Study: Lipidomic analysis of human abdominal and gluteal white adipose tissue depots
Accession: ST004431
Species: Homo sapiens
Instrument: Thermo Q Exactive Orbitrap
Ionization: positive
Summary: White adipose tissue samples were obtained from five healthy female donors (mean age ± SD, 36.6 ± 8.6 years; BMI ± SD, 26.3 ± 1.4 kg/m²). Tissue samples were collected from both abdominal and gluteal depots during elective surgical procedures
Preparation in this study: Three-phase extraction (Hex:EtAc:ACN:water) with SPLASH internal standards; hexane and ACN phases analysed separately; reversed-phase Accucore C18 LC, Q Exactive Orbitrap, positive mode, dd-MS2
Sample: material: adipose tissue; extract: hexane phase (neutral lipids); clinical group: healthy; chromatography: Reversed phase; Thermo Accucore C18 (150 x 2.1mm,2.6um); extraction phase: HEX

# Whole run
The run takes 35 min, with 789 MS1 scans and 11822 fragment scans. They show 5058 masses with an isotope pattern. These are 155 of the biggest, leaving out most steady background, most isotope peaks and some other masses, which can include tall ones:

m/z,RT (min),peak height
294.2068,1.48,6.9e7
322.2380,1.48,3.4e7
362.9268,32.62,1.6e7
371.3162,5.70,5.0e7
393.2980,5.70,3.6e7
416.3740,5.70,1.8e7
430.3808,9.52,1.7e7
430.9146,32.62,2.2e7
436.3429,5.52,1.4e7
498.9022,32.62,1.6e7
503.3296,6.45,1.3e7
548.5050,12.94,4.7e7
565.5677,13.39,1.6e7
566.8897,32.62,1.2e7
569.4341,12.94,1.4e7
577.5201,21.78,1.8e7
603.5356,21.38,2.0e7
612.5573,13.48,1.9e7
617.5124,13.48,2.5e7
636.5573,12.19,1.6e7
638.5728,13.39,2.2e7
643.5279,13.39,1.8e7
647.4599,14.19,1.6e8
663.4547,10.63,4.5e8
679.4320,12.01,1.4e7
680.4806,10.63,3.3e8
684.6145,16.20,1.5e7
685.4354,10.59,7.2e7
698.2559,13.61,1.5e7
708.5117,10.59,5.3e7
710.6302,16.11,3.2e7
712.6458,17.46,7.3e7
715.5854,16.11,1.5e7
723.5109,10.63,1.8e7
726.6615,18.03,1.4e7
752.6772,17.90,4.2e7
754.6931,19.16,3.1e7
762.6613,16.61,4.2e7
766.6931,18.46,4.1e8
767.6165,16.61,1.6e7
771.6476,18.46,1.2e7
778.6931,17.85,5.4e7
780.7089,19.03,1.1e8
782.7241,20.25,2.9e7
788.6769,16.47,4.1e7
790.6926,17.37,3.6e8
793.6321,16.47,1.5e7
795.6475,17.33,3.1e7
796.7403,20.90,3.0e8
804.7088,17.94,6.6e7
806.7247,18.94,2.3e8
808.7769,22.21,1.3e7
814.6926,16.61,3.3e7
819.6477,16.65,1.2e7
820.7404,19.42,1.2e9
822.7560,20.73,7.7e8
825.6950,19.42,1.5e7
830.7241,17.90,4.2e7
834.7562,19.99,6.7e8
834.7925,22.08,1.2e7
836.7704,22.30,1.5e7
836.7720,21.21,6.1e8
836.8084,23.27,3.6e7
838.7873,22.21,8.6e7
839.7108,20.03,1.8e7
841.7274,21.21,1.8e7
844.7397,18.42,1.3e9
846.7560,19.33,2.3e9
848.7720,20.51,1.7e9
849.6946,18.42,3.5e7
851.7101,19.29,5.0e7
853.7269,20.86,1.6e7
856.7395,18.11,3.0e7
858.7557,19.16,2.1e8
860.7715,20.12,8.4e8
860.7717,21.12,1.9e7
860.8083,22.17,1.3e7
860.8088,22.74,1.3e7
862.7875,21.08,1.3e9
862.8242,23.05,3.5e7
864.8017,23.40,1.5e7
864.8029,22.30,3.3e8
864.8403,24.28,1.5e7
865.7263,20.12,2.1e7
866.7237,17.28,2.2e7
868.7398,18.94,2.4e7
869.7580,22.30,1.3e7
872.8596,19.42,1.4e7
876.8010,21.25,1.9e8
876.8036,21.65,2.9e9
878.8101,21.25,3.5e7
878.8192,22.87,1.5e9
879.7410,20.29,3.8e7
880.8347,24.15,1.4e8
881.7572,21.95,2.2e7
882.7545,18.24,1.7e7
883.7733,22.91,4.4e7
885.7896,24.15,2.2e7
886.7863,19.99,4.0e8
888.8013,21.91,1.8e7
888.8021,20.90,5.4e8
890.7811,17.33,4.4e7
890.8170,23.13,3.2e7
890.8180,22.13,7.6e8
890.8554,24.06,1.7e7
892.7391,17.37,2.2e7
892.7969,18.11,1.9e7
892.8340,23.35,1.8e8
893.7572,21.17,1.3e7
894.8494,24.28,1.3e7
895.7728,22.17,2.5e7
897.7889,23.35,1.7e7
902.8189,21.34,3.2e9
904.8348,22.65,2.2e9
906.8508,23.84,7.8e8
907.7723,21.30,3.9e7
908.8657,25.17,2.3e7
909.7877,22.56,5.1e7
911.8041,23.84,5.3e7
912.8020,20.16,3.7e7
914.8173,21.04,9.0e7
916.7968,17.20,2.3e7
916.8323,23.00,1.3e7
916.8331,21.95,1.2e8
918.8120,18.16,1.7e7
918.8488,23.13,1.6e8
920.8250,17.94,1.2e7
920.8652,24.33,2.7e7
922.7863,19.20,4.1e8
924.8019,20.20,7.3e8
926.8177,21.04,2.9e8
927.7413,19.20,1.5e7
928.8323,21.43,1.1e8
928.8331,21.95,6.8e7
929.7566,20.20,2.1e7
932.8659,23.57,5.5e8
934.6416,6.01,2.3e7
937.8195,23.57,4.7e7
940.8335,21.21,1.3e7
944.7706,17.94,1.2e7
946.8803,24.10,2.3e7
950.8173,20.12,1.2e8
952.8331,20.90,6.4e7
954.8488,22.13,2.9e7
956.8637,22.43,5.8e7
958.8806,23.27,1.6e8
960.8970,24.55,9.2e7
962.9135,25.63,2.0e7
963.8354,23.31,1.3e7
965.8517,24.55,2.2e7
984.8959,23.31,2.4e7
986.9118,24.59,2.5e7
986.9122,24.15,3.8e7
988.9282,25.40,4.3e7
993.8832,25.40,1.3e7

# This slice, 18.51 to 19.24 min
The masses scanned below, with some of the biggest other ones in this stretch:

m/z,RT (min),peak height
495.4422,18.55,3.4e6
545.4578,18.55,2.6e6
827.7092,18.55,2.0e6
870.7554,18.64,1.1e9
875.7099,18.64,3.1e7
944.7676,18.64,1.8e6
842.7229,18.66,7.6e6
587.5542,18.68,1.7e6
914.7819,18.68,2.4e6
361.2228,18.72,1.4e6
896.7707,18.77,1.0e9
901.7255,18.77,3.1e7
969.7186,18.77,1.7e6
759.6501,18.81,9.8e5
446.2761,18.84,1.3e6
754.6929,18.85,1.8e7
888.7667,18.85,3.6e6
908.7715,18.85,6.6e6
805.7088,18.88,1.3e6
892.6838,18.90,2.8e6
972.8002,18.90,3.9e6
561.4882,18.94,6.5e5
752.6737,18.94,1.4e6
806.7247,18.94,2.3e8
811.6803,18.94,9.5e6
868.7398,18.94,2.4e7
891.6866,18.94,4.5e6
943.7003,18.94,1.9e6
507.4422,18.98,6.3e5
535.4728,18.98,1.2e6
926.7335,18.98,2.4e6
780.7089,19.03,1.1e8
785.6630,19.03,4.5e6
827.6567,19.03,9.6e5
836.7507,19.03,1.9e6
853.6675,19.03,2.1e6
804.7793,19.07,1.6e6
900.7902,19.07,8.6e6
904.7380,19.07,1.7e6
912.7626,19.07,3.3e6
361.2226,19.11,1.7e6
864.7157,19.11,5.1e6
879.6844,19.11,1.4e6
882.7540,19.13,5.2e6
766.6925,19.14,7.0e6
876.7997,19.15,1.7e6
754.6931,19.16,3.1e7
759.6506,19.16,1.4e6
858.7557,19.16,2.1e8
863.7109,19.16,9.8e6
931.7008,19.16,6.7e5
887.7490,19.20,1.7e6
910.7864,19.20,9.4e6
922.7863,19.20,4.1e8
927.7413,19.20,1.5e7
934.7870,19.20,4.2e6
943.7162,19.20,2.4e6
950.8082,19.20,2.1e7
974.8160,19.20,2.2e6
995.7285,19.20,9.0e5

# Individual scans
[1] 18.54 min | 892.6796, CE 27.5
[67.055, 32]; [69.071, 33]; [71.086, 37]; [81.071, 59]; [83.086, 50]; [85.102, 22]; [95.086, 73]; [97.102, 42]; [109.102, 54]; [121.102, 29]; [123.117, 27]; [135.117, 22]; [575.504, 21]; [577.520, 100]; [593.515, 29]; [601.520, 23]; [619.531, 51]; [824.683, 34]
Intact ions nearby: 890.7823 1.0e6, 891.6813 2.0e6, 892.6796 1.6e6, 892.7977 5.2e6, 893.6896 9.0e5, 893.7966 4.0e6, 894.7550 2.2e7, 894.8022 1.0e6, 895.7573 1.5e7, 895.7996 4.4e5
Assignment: Tentative composition C54H95KNO6+. This ion alone may not settle the call. The spectrum may be mixed.
Fragment ions: 67.055 = C5H7+ | 69.071 = C5H9+ | 71.086 = C5H11+ | 81.071 = C6H9+ | 83.086 = C6H11+ | 85.102 = C6H13+ | 95.086 = C7H11+ | 97.102 = C7H13+ | 109.102 = C8H13+ | 575.504 = C37H67O4+ | 577.520 = C37H69O4+ | 593.515 = C37H69O5+ | 601.520 = C39H69O4+ | 619.531 = C39H71O5+ | 824.683 = C52H90NO6+ (C2H5K lost)

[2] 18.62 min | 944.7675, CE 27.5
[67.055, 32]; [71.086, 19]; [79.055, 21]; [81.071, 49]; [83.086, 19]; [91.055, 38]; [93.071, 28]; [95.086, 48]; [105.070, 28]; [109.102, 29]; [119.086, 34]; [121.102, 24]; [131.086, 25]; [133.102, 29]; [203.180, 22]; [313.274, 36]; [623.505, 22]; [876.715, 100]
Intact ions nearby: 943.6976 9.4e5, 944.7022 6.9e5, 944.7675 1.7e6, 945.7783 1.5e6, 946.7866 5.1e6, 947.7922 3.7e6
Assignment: Tentative composition C61H102NO6+. Class: Glycerolipids. A better scan would help confirm this.
Fragment ions: 67.055 = C5H7+ | 71.086 = C5H11+ | 79.055 = C6H7+ | 81.071 = C6H9+ | 83.086 = C6H11+ | 91.055 = C7H7+ | 93.071 = C7H9+ | 95.086 = C7H11+ | 105.070 = C8H9+ | 109.102 = C8H13+ | 119.086 = C9H11+ | 131.086 = C10H11+ | 133.102 = C10H13+ | 203.180 = C15H23+ | 313.274 = C19H37O3+ | 623.505 = C41H67O4+ | 876.715 = C56H94NO6+ (C5H8 lost)

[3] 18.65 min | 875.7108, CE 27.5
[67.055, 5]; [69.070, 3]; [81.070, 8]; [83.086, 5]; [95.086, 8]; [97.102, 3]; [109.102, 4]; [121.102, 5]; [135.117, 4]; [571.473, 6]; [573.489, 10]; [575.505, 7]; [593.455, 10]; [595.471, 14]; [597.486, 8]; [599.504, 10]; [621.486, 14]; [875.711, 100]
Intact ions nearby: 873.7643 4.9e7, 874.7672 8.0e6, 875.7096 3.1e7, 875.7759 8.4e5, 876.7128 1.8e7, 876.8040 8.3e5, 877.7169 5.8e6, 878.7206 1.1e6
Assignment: Tentative composition C55H96NaO6+.
Fragment ions: 67.055 = C5H7+ | 69.070 = C5H9+ | 81.070 = C6H9+ | 83.086 = C6H11+ | 95.086 = C7H11+ | 97.102 = C7H13+ | 109.102 = C8H13+ | 593.455 = C37H62NaO4+ | 595.471 = C37H64NaO4+ | 597.486 = C37H66NaO4+ | 621.486 = C39H66NaO4+ | 875.711 = C55H96NaO6+ precursor

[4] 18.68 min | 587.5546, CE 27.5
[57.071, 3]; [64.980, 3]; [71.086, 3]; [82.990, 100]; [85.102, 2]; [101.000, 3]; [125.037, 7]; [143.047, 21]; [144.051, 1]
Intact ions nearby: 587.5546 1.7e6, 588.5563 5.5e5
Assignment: Ion C36H76O3P+, likely [M+H]+ of C36H75O3P; structure open.
Candidates for C36H75O3P [M+H]+, with the chance of each: tridodecyl phosphite, CCCCCCCCCCCCOP(OCCCCCCCCCCCC)OCCCCCCCCCCCC, p=0.48 | tris(10-methylundecyl) phosphite, CC(C)CCCCCCCCCOP(OCCCCCCCCCC(C)C)OCCCCCCCCCC(C)C, p=0.03 | other, p=0.49
Fragment ions: 82.990 = H4O3P+ | 125.037 = C3H10O3P+

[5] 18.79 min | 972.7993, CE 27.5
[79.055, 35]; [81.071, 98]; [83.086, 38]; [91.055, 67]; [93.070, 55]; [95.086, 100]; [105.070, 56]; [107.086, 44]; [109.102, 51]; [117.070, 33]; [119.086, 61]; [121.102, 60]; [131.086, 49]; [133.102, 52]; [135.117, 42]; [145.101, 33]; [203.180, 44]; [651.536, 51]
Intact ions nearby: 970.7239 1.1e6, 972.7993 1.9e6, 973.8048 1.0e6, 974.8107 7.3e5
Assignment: Tentative composition C63H106NO6+.
Fragment ions: 79.055 = C6H7+ | 81.071 = C6H9+ | 83.086 = C6H11+ | 91.055 = C7H7+ | 93.070 = C7H9+ | 95.086 = C7H11+ | 105.070 = C8H9+ | 107.086 = C8H11+ | 109.102 = C8H13+ | 117.070 = C9H9+ | 119.086 = C9H11+ | 131.086 = C10H11+ | 133.102 = C10H13+ | 145.101 = C11H13+ | 203.180 = C15H23+ | 651.536 = C43H71O4+

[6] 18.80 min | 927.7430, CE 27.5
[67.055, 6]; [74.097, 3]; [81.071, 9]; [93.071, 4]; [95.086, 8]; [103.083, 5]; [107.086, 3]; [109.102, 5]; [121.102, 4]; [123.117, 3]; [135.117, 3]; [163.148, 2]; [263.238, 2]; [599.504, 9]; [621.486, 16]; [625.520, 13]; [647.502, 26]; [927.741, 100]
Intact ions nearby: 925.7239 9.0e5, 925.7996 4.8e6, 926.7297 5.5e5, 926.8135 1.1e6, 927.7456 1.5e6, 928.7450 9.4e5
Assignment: Tentative composition C59H100NaO6+.
Fragment ions: 67.055 = C5H7+ | 81.071 = C6H9+ | 93.071 = C7H9+ | 95.086 = C7H11+ | 107.086 = C8H11+ | 109.102 = C8H13+ | 163.148 = C12H19+ | 263.238 = C18H31O+ | 621.486 = C39H66NaO4+ | 647.502 = C41H68NaO4+ | 927.741 = C59H100NaO6+ precursor

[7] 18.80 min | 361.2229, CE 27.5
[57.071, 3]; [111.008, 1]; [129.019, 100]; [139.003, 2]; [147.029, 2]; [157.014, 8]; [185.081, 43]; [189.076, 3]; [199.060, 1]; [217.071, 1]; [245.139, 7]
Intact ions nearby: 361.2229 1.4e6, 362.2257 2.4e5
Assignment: C18H32O7, seen as [M+H]+. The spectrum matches Tributyl citrate, CCCCOC(=O)CC(O)(CC(=O)OCCCC)C(=O)OCCCC (MSI level 2). Regioisomers cannot be ruled out by MS2. Belongs to Carboxylic acids and derivatives.
Fragment ions: 57.071 = C4H9+ (piece *CCCC) | 111.008 = C5H3O3+ | 129.019 = C5H5O4+ | 157.014 = C6H5O5+ | 185.081 = C9H13O4+

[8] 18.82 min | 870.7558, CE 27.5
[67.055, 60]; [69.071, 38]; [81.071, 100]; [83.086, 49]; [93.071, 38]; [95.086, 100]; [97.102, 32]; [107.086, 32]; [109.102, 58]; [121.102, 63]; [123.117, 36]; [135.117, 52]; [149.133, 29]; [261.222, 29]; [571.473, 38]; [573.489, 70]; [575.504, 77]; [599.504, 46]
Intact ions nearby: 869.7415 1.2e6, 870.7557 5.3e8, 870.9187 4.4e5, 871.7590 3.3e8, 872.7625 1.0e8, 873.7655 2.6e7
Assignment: Level 3: TG 52:5 | C55H96O6 | [M+NH4]+. Sum composition; the individual chains are not resolved.
Fragment ions: 67.055 = C5H7+ | 69.071 = C5H9+ | 81.071 = C6H9+ | 83.086 = C6H11+ | 93.071 = C7H9+ | 95.086 = C7H11+ | 97.102 = C7H13+ | 107.086 = C8H11+ | 109.102 = C8H13+ | 261.222 = C18H29O+ | 571.473 = C37H63O4+ | 573.489 = C37H65O4+ | 575.504 = C37H67O4+ | 599.504 = C39H67O4+

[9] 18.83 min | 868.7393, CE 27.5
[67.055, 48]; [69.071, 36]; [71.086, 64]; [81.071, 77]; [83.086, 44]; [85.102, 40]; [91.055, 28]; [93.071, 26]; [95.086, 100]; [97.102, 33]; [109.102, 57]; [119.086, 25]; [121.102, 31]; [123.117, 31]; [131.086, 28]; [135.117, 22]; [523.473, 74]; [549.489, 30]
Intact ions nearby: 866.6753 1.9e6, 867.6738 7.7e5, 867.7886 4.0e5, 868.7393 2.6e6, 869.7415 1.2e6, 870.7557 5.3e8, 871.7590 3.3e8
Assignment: Lipid: TG 52:6 (C55H94O6, [M+NH4]+). Only the total of carbons and double bonds is known.
Fragment ions: 67.055 = C5H7+ | 69.071 = C5H9+ | 71.086 = C5H11+ | 81.071 = C6H9+ | 83.086 = C6H11+ | 85.102 = C6H13+ | 91.055 = C7H7+ | 93.071 = C7H9+ | 95.086 = C7H11+ | 97.102 = C7H13+ | 109.102 = C8H13+ | 119.086 = C9H11+ | 131.086 = C10H11+ | 523.473 = C33H63O4+ | 549.489 = C35H65O4+

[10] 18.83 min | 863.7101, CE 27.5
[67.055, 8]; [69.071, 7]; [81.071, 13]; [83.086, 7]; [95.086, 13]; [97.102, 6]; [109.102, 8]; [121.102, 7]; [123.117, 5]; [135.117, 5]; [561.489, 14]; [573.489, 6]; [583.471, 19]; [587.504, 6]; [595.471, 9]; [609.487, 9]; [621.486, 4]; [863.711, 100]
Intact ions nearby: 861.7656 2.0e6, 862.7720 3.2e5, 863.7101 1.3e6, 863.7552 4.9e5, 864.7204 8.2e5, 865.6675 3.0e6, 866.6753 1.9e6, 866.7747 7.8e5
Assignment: Ion C54H96NaO6+, likely [M+Na]+ of C54H96O6; structure open. Class: Glycerolipids.
Fragment ions: 67.055 = C5H7+ | 69.071 = C5H9+ | 81.071 = C6H9+ | 83.086 = C6H11+ | 95.086 = C7H11+ | 97.102 = C7H13+ | 109.102 = C8H13+ | 583.471 = C36H64NaO4+ | 595.471 = C37H64NaO4+ | 609.487 = C38H66NaO4+ | 863.711 = C54H96NaO6+ precursor

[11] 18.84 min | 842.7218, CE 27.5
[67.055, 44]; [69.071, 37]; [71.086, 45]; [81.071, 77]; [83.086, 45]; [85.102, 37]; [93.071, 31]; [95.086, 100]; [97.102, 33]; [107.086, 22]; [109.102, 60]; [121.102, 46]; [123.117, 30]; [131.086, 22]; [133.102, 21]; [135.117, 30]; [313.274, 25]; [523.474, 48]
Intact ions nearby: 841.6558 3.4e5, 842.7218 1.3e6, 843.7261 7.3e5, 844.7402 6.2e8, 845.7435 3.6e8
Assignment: Lipid: TG 50:5 (C53H92O6, [M+NH4]+). Only the total of carbons and double bonds is known.
Fragment ions: 67.055 = C5H7+ | 69.071 = C5H9+ | 71.086 = C5H11+ | 81.071 = C6H9+ | 83.086 = C6H11+ | 85.102 = C6H13+ | 93.071 = C7H9+ | 95.086 = C7H11+ | 97.102 = C7H13+ | 107.086 = C8H11+ | 109.102 = C8H13+ | 131.086 = C10H11+ | 133.102 = C10H13+ | 313.274 = C19H37O3+ | 523.474 = C33H63O4+

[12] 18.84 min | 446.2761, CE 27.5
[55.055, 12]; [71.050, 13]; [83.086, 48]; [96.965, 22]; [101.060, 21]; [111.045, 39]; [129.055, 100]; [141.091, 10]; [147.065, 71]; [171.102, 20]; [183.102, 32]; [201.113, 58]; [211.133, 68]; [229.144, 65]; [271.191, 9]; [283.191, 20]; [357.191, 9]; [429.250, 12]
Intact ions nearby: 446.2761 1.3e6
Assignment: Ion C22H40NO8+, likely [M+NH4]+ of C22H36O8; structure open.
Candidates for C22H36O8 [M+NH4]+, with the chance of each: O=C1CCCCC(=O)OCCCCOC(=O)CCCCC(=O)OCCCCCCO1 (in silico), p=0.09 | CC1(C)COC(=O)CCCCC(=O)OCC(C)(C)COC(=O)CCCCC(=O)OC1, p=0.04 | O=C1CCCCCCC(=O)OCCCCOC(=O)CCCCC(=O)OCCCCO1 (in silico), p=0.03 | other, p=0.84
Fragment ions: 55.055 = C4H7+ | 71.050 = C4H7O+ | 83.086 = C6H11+ | 101.060 = C5H9O2+ | 111.045 = C6H7O2+ | 129.055 = C6H9O3+ | 141.091 = C8H13O2+ | 147.065 = C6H11O4+ | 171.102 = C9H15O3+ | 183.102 = C10H15O3+ | 201.113 = C10H17O4+ | 211.133 = C12H19O3+ | 229.144 = C12H21O4+ | 271.191 = C15H27O4+ | 283.191 = C16H27O4+ | 429.250 = C22H37O8+ (NH3 lost)

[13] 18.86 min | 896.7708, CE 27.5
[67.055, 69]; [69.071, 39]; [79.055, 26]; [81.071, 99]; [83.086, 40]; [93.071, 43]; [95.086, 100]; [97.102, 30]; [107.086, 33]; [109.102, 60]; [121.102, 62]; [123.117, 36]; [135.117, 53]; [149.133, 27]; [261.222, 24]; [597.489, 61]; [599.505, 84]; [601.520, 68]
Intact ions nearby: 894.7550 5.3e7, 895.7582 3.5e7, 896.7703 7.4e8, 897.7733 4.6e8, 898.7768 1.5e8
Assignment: triacylglycerol; TG 54:6; C57H98O6; [M+NH4]+.
Fragment ions: 67.055 = C5H7+ | 69.071 = C5H9+ | 79.055 = C6H7+ | 81.071 = C6H9+ | 83.086 = C6H11+ | 93.071 = C7H9+ | 95.086 = C7H11+ | 97.102 = C7H13+ | 107.086 = C8H11+ | 109.102 = C8H13+ | 261.222 = C18H29O+ | 597.489 = C39H65O4+ | 599.505 = C39H67O4+ | 601.520 = C39H69O4+

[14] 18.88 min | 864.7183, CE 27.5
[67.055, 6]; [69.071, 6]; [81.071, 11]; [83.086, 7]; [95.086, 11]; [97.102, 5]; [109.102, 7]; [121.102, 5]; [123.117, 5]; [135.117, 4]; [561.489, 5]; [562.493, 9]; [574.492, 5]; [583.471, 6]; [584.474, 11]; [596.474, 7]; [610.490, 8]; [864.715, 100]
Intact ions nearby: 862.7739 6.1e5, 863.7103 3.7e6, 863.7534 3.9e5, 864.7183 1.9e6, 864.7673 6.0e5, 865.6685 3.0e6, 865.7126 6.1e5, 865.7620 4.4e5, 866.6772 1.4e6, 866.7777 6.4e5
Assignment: Tentative composition C54H96NaO6+.

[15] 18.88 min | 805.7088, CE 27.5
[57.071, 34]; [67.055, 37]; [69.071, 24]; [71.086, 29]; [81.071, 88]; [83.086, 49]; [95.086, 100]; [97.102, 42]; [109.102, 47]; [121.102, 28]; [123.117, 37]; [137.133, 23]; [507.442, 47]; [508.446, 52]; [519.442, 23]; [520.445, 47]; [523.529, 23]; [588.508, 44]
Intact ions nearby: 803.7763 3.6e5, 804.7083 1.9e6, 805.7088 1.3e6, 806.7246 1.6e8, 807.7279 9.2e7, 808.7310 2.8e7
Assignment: Tentative composition C50H94NO6+.

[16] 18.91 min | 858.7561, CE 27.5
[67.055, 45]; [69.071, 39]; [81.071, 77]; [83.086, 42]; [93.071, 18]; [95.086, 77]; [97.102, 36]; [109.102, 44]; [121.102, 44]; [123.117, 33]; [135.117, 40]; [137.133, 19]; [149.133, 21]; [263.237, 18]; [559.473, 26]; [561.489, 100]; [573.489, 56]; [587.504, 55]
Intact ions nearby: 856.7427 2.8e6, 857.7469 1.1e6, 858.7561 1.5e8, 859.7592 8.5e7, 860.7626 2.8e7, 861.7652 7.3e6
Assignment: Comes out with scan 10, and the two masses fit one molecule, C54H96O6, as [M+Na]+ there and [M+NH4]+ here. [M+NH4]+ of TG 51:4, C54H96O6 (rule-based lipid annotation). Only the total of carbons and double bonds is known.
Fragment ions: 67.055 = C5H7+ | 69.071 = C5H9+ | 81.071 = C6H9+ | 83.086 = C6H11+ | 93.071 = C7H9+ | 95.086 = C7H11+ | 97.102 = C7H13+ | 109.102 = C8H13+ | 263.237 = C18H31O+ | 559.473 = C36H63O4+ | 561.489 = C36H65O4+ | 573.489 = C37H65O4+ | 587.504 = C38H67O4+

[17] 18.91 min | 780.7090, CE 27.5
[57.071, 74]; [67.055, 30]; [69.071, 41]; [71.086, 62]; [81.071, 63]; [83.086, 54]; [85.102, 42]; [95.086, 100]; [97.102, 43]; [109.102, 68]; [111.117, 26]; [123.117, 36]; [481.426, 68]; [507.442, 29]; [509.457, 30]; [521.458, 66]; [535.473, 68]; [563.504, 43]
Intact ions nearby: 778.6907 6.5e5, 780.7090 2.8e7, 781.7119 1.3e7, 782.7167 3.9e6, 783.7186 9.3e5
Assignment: Level 3: TG 45:1 | C48H90O6 | [M+NH4]+. Sum composition; the individual chains are not resolved.
Fragment ions: 57.071 = C4H9+ | 67.055 = C5H7+ | 69.071 = C5H9+ | 71.086 = C5H11+ | 81.071 = C6H9+ | 83.086 = C6H11+ | 85.102 = C6H13+ | 95.086 = C7H11+ | 97.102 = C7H13+ | 109.102 = C8H13+ | 111.117 = C8H15+ | 481.426 = C30H57O4+ | 507.442 = C32H59O4+ | 509.457 = C32H61O4+ | 521.458 = C33H61O4+ | 535.473 = C34H63O4+ | 563.504 = C36H67O4+

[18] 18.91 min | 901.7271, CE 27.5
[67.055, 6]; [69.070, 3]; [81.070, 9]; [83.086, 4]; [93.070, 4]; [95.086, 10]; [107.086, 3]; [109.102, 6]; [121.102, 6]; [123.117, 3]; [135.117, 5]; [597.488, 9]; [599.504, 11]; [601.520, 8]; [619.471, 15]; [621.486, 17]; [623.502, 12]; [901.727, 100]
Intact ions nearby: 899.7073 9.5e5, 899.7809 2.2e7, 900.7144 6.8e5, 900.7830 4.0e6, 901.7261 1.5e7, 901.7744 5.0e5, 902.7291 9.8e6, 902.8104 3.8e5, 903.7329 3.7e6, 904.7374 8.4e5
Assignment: Elutes with scan 13, and the two masses fit one molecule, C57H98O6, as [M+NH4]+ there and [M+Na]+ here. That would make the ion C57H98NaO6+.
Fragment ions: 67.055 = C5H7+ | 69.070 = C5H9+ | 81.070 = C6H9+ | 83.086 = C6H11+ | 93.070 = C7H9+ | 95.086 = C7H11+ | 107.086 = C8H11+ | 109.102 = C8H13+ | 597.488 = C37H66NaO4+ | 619.471 = C39H64NaO4+ | 621.486 = C39H66NaO4+ | 623.502 = C39H68NaO4+ | 901.727 = C57H98NaO6+ precursor

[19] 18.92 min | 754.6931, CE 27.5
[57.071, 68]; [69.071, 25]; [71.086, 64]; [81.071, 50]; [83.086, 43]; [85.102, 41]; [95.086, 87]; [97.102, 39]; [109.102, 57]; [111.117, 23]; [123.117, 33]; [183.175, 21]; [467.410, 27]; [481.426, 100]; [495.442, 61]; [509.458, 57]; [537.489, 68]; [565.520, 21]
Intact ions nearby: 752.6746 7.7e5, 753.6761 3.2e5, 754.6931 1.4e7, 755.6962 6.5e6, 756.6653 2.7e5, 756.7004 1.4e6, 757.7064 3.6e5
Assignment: Level 3: TG 43:0 | C46H88O6 | [M+NH4]+.
Fragment ions: 57.071 = C4H9+ | 69.071 = C5H9+ | 71.086 = C5H11+ | 81.071 = C6H9+ | 83.086 = C6H11+ | 85.102 = C6H13+ | 95.086 = C7H11+ | 97.102 = C7H13+ | 109.102 = C8H13+ | 111.117 = C8H15+ | 183.175 = C12H23O+ | 467.410 = C29H55O4+ | 481.426 = C30H57O4+ | 495.442 = C31H59O4+ | 509.458 = C32H61O4+ | 537.489 = C34H65O4+ | 565.520 = C36H69O4+

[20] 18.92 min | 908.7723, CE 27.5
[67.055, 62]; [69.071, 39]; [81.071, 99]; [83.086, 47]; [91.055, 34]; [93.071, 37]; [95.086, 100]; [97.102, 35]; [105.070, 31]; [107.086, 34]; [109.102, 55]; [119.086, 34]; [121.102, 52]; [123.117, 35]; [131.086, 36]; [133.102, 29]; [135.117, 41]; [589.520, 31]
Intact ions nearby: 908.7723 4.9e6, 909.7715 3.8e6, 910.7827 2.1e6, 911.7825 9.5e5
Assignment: Tentative composition C58H102NO6+.
Fragment ions: 67.055 = C5H7+ | 69.071 = C5H9+ | 81.071 = C6H9+ | 83.086 = C6H11+ | 91.055 = C7H7+ | 93.071 = C7H9+ | 95.086 = C7H11+ | 97.102 = C7H13+ | 105.070 = C8H9+ | 107.086 = C8H11+ | 109.102 = C8H13+ | 119.086 = C9H11+ | 131.086 = C10H11+ | 133.102 = C10H13+ | 589.520 = C38H69O4+

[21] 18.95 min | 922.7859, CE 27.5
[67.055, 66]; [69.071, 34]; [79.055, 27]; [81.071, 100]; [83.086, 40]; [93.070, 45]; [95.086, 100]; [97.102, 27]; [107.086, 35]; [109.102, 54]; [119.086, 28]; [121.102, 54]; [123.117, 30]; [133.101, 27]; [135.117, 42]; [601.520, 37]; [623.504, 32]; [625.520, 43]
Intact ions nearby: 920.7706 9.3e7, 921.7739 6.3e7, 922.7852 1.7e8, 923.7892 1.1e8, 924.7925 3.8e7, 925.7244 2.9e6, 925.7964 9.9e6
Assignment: Comes out with scan 6, and together they fit one molecule, C59H100O6, as [M+Na]+ there and [M+NH4]+ here. Level 3: TG 56:7 | C59H100O6 | [M+NH4]+. Sum composition; the individual chains are not resolved.
Fragment ions: 67.055 = C5H7+ | 69.071 = C5H9+ | 79.055 = C6H7+ | 81.071 = C6H9+ | 83.086 = C6H11+ | 93.070 = C7H9+ | 95.086 = C7H11+ | 97.102 = C7H13+ | 107.086 = C8H11+ | 109.102 = C8H13+ | 119.086 = C9H11+ | 133.101 = C10H13+ | 601.520 = C39H69O4+ | 623.504 = C41H67O4+ | 625.520 = C41H69O4+

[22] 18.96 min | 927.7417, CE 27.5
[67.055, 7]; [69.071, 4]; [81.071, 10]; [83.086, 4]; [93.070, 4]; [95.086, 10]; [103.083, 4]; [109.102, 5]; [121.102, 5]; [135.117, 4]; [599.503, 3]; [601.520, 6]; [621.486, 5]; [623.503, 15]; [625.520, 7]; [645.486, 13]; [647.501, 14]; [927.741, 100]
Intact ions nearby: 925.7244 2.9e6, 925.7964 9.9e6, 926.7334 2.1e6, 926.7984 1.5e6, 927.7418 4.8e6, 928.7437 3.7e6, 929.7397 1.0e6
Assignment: Appears at about the same time as scan 21, and together they fit one molecule, C59H100O6, as [M+NH4]+ there and [M+Na]+ here. The ion is then C59H100NaO6+.
Fragment ions: 67.055 = C5H7+ | 69.071 = C5H9+ | 81.071 = C6H9+ | 83.086 = C6H11+ | 93.070 = C7H9+ | 95.086 = C7H11+ | 109.102 = C8H13+ | 599.503 = C37H68NaO4+ | 621.486 = C39H66NaO4+ | 623.503 = C39H68NaO4+ | 645.486 = C41H66NaO4+ | 927.741 = C59H100NaO6+ precursor

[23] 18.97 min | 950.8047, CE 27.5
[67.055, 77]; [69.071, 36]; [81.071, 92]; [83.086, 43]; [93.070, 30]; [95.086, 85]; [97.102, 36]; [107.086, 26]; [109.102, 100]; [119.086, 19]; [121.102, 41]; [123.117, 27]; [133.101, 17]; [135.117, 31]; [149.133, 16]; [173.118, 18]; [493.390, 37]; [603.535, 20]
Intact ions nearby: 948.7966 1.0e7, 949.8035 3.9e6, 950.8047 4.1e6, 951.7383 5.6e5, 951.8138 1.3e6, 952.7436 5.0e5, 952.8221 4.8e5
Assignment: Tentative composition C57H108NO9+.
Fragment ions: 67.055 = C5H7+ | 69.071 = C5H9+ | 81.071 = C6H9+ | 83.086 = C6H11+ | 93.070 = C7H9+ | 95.086 = C7H11+ | 97.102 = C7H13+ | 107.086 = C8H11+ | 109.102 = C8H13+ | 119.086 = C9H11+ | 133.101 = C10H13+ | 173.118 = C9H17O3+ | 493.390 = C30H53O5+

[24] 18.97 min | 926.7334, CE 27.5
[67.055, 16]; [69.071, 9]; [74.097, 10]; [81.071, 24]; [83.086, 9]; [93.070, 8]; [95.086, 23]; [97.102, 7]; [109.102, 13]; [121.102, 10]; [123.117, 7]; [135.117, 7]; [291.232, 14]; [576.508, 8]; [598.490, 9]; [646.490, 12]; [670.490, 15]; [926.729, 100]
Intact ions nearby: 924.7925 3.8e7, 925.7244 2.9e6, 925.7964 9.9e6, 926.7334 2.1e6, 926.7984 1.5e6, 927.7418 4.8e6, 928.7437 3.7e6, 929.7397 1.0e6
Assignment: Tentative composition C59H98NaO6+.

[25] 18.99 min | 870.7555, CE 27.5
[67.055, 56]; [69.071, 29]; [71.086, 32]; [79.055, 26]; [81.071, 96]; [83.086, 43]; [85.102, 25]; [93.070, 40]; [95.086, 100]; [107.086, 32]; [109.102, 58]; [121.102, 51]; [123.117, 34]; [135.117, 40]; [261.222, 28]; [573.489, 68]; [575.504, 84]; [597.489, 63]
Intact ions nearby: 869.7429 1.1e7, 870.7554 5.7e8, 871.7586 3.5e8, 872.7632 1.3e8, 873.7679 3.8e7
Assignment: Lipid: TG 52:5 (C55H96O6, [M+NH4]+). Only the total of carbons and double bonds is known.
Fragment ions: 67.055 = C5H7+ | 69.071 = C5H9+ | 71.086 = C5H11+ | 79.055 = C6H7+ | 81.071 = C6H9+ | 83.086 = C6H11+ | 85.102 = C6H13+ | 93.070 = C7H9+ | 95.086 = C7H11+ | 107.086 = C8H11+ | 109.102 = C8H13+ | 261.222 = C18H29O+ | 573.489 = C37H65O4+ | 575.504 = C37H67O4+ | 597.489 = C39H65O4+

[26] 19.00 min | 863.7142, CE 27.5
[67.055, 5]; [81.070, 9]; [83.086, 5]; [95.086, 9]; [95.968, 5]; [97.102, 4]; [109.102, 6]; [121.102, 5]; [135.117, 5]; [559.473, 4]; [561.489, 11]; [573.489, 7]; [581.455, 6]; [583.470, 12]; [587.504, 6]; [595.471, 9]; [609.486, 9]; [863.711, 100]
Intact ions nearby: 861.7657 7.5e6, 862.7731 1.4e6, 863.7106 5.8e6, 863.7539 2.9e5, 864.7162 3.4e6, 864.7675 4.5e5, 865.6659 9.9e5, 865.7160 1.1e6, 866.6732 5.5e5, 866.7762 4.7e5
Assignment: Comes out with scan 16, and the two masses fit one molecule, C54H96O6, as [M+NH4]+ there and [M+Na]+ here. That would make the ion C54H96NaO6+.
Fragment ions: 67.055 = C5H7+ | 81.070 = C6H9+ | 83.086 = C6H11+ | 95.086 = C7H11+ | 97.102 = C7H13+ | 109.102 = C8H13+ | 581.455 = C36H62NaO4+ | 583.470 = C36H64NaO4+ | 595.471 = C37H64NaO4+ | 863.711 = C54H96NaO6+ precursor

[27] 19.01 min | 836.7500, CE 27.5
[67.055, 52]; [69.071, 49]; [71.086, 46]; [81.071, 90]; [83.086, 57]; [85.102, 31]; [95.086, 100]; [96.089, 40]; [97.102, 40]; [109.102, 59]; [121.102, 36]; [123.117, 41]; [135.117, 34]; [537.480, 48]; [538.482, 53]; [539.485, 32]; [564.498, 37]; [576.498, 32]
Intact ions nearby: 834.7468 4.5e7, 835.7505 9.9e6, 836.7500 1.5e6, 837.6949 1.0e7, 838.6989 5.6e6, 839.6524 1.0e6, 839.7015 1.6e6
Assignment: Low-mass fragments fit 109.102 C8H13+, 97.102 C7H13+, 95.086 C7H11+, 85.102 C6H13+, 83.086 C6H11+, 81.071 C6H9+, 71.086 C5H11+, 69.071 C5H9+, 67.055 C5H7+.

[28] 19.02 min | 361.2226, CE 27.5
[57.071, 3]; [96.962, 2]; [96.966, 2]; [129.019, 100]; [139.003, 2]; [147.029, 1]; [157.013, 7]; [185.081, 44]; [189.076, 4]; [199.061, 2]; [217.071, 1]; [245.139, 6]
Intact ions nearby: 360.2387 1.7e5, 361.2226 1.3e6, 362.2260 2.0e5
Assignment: Neutral formula C18H32O7 ([M+H]+); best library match Tributyl citrate, SMILES CCCCOC(=O)CC(O)(CC(=O)OCCCC)C(=O)OCCCC. (Organic acids and derivatives / Carboxylic acids and derivatives).
Fragment ions: 57.071 = C4H9+ (piece *CCCC) | 129.019 = C5H5O4+ | 157.013 = C6H5O5+ | 185.081 = C9H13O4+

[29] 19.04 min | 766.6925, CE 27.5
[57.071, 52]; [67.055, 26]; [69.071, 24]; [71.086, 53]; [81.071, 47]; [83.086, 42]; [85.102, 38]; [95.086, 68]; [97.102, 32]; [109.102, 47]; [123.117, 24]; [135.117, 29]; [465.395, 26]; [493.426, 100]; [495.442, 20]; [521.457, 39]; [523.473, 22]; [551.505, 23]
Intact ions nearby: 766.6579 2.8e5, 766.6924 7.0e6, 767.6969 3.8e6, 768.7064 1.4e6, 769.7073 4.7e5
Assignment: Lipid: TG 44:1 (C47H88O6, [M+NH4]+). Sum composition; the individual chains are not resolved.
Fragment ions: 57.071 = C4H9+ | 67.055 = C5H7+ | 69.071 = C5H9+ | 71.086 = C5H11+ | 81.071 = C6H9+ | 83.086 = C6H11+ | 85.102 = C6H13+ | 95.086 = C7H11+ | 97.102 = C7H13+ | 109.102 = C8H13+ | 465.395 = C29H53O4+ | 493.426 = C31H57O4+ | 495.442 = C31H59O4+ | 521.457 = C33H61O4+ | 523.473 = C33H63O4+ | 551.505 = C35H67O4+

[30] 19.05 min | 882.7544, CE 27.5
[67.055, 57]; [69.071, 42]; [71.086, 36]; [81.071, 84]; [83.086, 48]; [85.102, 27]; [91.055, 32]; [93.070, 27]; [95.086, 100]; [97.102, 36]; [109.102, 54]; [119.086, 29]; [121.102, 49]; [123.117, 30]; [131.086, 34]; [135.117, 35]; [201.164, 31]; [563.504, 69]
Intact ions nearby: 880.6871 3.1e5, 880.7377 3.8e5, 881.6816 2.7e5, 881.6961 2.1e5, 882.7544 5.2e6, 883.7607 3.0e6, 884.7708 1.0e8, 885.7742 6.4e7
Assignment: triacylglycerol; TG 53:6; C56H96O6; [M+NH4]+. Only the total of carbons and double bonds is known.
Fragment ions: 67.055 = C5H7+ | 69.071 = C5H9+ | 71.086 = C5H11+ | 81.071 = C6H9+ | 83.086 = C6H11+ | 85.102 = C6H13+ | 91.055 = C7H7+ | 93.070 = C7H9+ | 95.086 = C7H11+ | 97.102 = C7H13+ | 109.102 = C8H13+ | 119.086 = C9H11+ | 131.086 = C10H11+ | 201.164 = C15H21+ | 563.504 = C36H67O4+

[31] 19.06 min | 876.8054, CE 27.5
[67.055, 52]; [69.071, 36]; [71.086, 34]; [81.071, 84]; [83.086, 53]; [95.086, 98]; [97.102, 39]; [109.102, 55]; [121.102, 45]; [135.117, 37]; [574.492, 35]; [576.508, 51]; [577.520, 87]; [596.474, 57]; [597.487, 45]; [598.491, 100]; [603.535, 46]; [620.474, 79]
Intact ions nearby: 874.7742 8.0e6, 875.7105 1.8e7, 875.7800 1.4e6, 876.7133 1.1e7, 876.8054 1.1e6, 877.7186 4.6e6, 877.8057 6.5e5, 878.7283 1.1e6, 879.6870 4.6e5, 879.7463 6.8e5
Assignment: Tentative composition C55H106NO6+. The spectrum may be mixed.
Fragment ions: 67.055 = C5H7+ | 69.071 = C5H9+ | 71.086 = C5H11+ | 81.071 = C6H9+ | 83.086 = C6H11+ | 95.086 = C7H11+ | 97.102 = C7H13+ | 109.102 = C8H13+ | 577.520 = C37H69O4+ | 603.535 = C39H71O4+

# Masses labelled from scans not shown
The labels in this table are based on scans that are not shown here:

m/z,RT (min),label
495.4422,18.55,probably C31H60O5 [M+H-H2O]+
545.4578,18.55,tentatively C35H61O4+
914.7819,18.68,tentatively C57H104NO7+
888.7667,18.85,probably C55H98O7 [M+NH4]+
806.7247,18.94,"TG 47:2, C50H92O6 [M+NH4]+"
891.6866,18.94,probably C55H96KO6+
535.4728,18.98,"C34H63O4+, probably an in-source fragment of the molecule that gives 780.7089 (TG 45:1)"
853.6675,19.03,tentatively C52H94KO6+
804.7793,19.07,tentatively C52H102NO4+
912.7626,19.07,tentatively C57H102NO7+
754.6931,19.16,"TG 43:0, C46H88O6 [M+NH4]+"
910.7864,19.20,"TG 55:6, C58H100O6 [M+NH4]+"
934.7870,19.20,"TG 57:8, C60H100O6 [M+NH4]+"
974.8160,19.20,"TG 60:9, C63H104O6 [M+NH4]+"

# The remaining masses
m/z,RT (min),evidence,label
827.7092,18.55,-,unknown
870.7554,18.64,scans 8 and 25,"TG 52:5, C55H96O6 [M+NH4]+"
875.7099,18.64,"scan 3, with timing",probably [M+Na]+ of the molecule that gives 870.7554 (TG 52:5)
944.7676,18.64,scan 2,tentatively C61H102NO6+
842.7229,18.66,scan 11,"TG 50:5, C53H92O6 [M+NH4]+"
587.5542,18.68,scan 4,probably C36H75O3P [M+H]+
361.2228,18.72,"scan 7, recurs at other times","putatively Tributyl citrate, C18H32O7 [M+H]+, usually a lab contaminant (perhaps background, or a peak's tail)"
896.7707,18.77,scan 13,"TG 54:6, C57H98O6 [M+NH4]+"
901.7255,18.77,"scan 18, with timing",probably [M+Na]+ of the molecule that gives 896.7707 (TG 54:6)
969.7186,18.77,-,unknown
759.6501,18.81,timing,probably [M+Na]+ of the molecule that gives 754.6929 (TG 43:0)
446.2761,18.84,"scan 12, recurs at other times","probably C22H36O8 [M+NH4]+ (perhaps background, or a peak's tail)"
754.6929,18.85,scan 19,"TG 43:0, C46H88O6 [M+NH4]+"
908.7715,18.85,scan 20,tentatively C58H102NO6+
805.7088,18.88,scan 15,perhaps an isotope peak of C50H94NO6+
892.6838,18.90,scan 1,tentatively C54H95KNO6+ (the spectrum may be mixed)
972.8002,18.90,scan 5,tentatively C63H106NO6+
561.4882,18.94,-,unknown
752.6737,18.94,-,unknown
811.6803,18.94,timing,probably [M+Na]+ of the molecule that gives 806.7247 (TG 47:2)
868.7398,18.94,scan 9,"TG 52:6, C55H94O6 [M+NH4]+"
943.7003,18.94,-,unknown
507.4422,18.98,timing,probably an in-source fragment of the molecule that gives 780.7089 (TG 45:1)
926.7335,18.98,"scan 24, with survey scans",probably an isotope peak of 925.7250
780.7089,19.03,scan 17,"TG 45:1, C48H90O6 [M+NH4]+"
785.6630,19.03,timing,probably [M+Na]+ of the molecule that gives 780.7089 (TG 45:1)
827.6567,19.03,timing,probably [M+K]+ of the molecule that gives 806.7247 (TG 47:2)
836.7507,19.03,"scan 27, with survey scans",probably an isotope peak of 832.7404
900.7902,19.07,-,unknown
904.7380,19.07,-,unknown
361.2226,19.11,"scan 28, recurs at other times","putatively Tributyl citrate, C18H32O7 [M+H]+, usually a lab contaminant (perhaps background, or a peak's tail)"
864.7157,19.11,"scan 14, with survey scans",probably an isotope peak of 863.7109
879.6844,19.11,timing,probably [M+K]+ of the molecule that gives 858.7557 (TG 51:4)
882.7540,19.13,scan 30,"TG 53:6, C56H96O6 [M+NH4]+"
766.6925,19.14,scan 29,"TG 44:1, C47H88O6 [M+NH4]+"
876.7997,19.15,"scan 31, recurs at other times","tentatively C55H106NO6+ (the spectrum may be mixed) (perhaps background, or a peak's tail)"
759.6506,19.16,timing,probably [M+Na]+ of the molecule that gives 754.6931 (TG 43:0)
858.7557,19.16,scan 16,"TG 51:4, C54H96O6 [M+NH4]+"
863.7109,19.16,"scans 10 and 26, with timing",probably [M+Na]+ of the molecule that gives 858.7557 (TG 51:4)
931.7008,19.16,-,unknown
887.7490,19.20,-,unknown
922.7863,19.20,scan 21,"TG 56:7, C59H100O6 [M+NH4]+"
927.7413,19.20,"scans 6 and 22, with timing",probably [M+Na]+ of the molecule that gives 922.7863 (TG 56:7)
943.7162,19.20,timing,probably [M+K]+ of the molecule that gives 922.7863 (TG 56:7)
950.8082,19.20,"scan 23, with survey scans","probably an isotope peak of 948.8016, and not the ion that its scan alone suggests"
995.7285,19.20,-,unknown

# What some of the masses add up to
- At 18.64 min, 2 masses probably come from one molecule, TG 52:5 (C55H96O6): 870.7554 [M+NH4]+ and 875.7099 [M+Na]+.
- At 18.77 min, 2 masses probably come from one molecule, TG 54:6 (C57H98O6): 896.7707 [M+NH4]+ and 901.7255 [M+Na]+.
- At 18.85 min, 2 masses probably come from one molecule, TG 43:0 (C46H88O6): 754.6929 [M+NH4]+ and 759.6501 [M+Na]+.
- At 18.94 min, 3 masses probably come from one molecule, TG 47:2 (C50H92O6): 806.7247 [M+NH4]+, 811.6803 [M+Na]+ and 827.6567 [M+K]+.
- At 19.03 min, 4 masses probably come from one molecule, TG 45:1 (C48H90O6): 780.7089 [M+NH4]+, 785.6630 [M+Na]+, 507.4422 fragment and 535.4728 fragment.
- At 19.16 min, 3 masses probably come from one molecule, TG 51:4 (C54H96O6): 858.7557 [M+NH4]+, 863.7109 [M+Na]+ and 879.6844 [M+K]+.
- At 19.16 min, 2 masses probably come from one molecule, TG 43:0 (C46H88O6): 754.6931 [M+NH4]+ and 759.6506 [M+Na]+.
- At 19.20 min, 3 masses probably come from one molecule, TG 56:7 (C59H100O6): 922.7863 [M+NH4]+, 927.7413 [M+Na]+ and 943.7162 [M+K]+.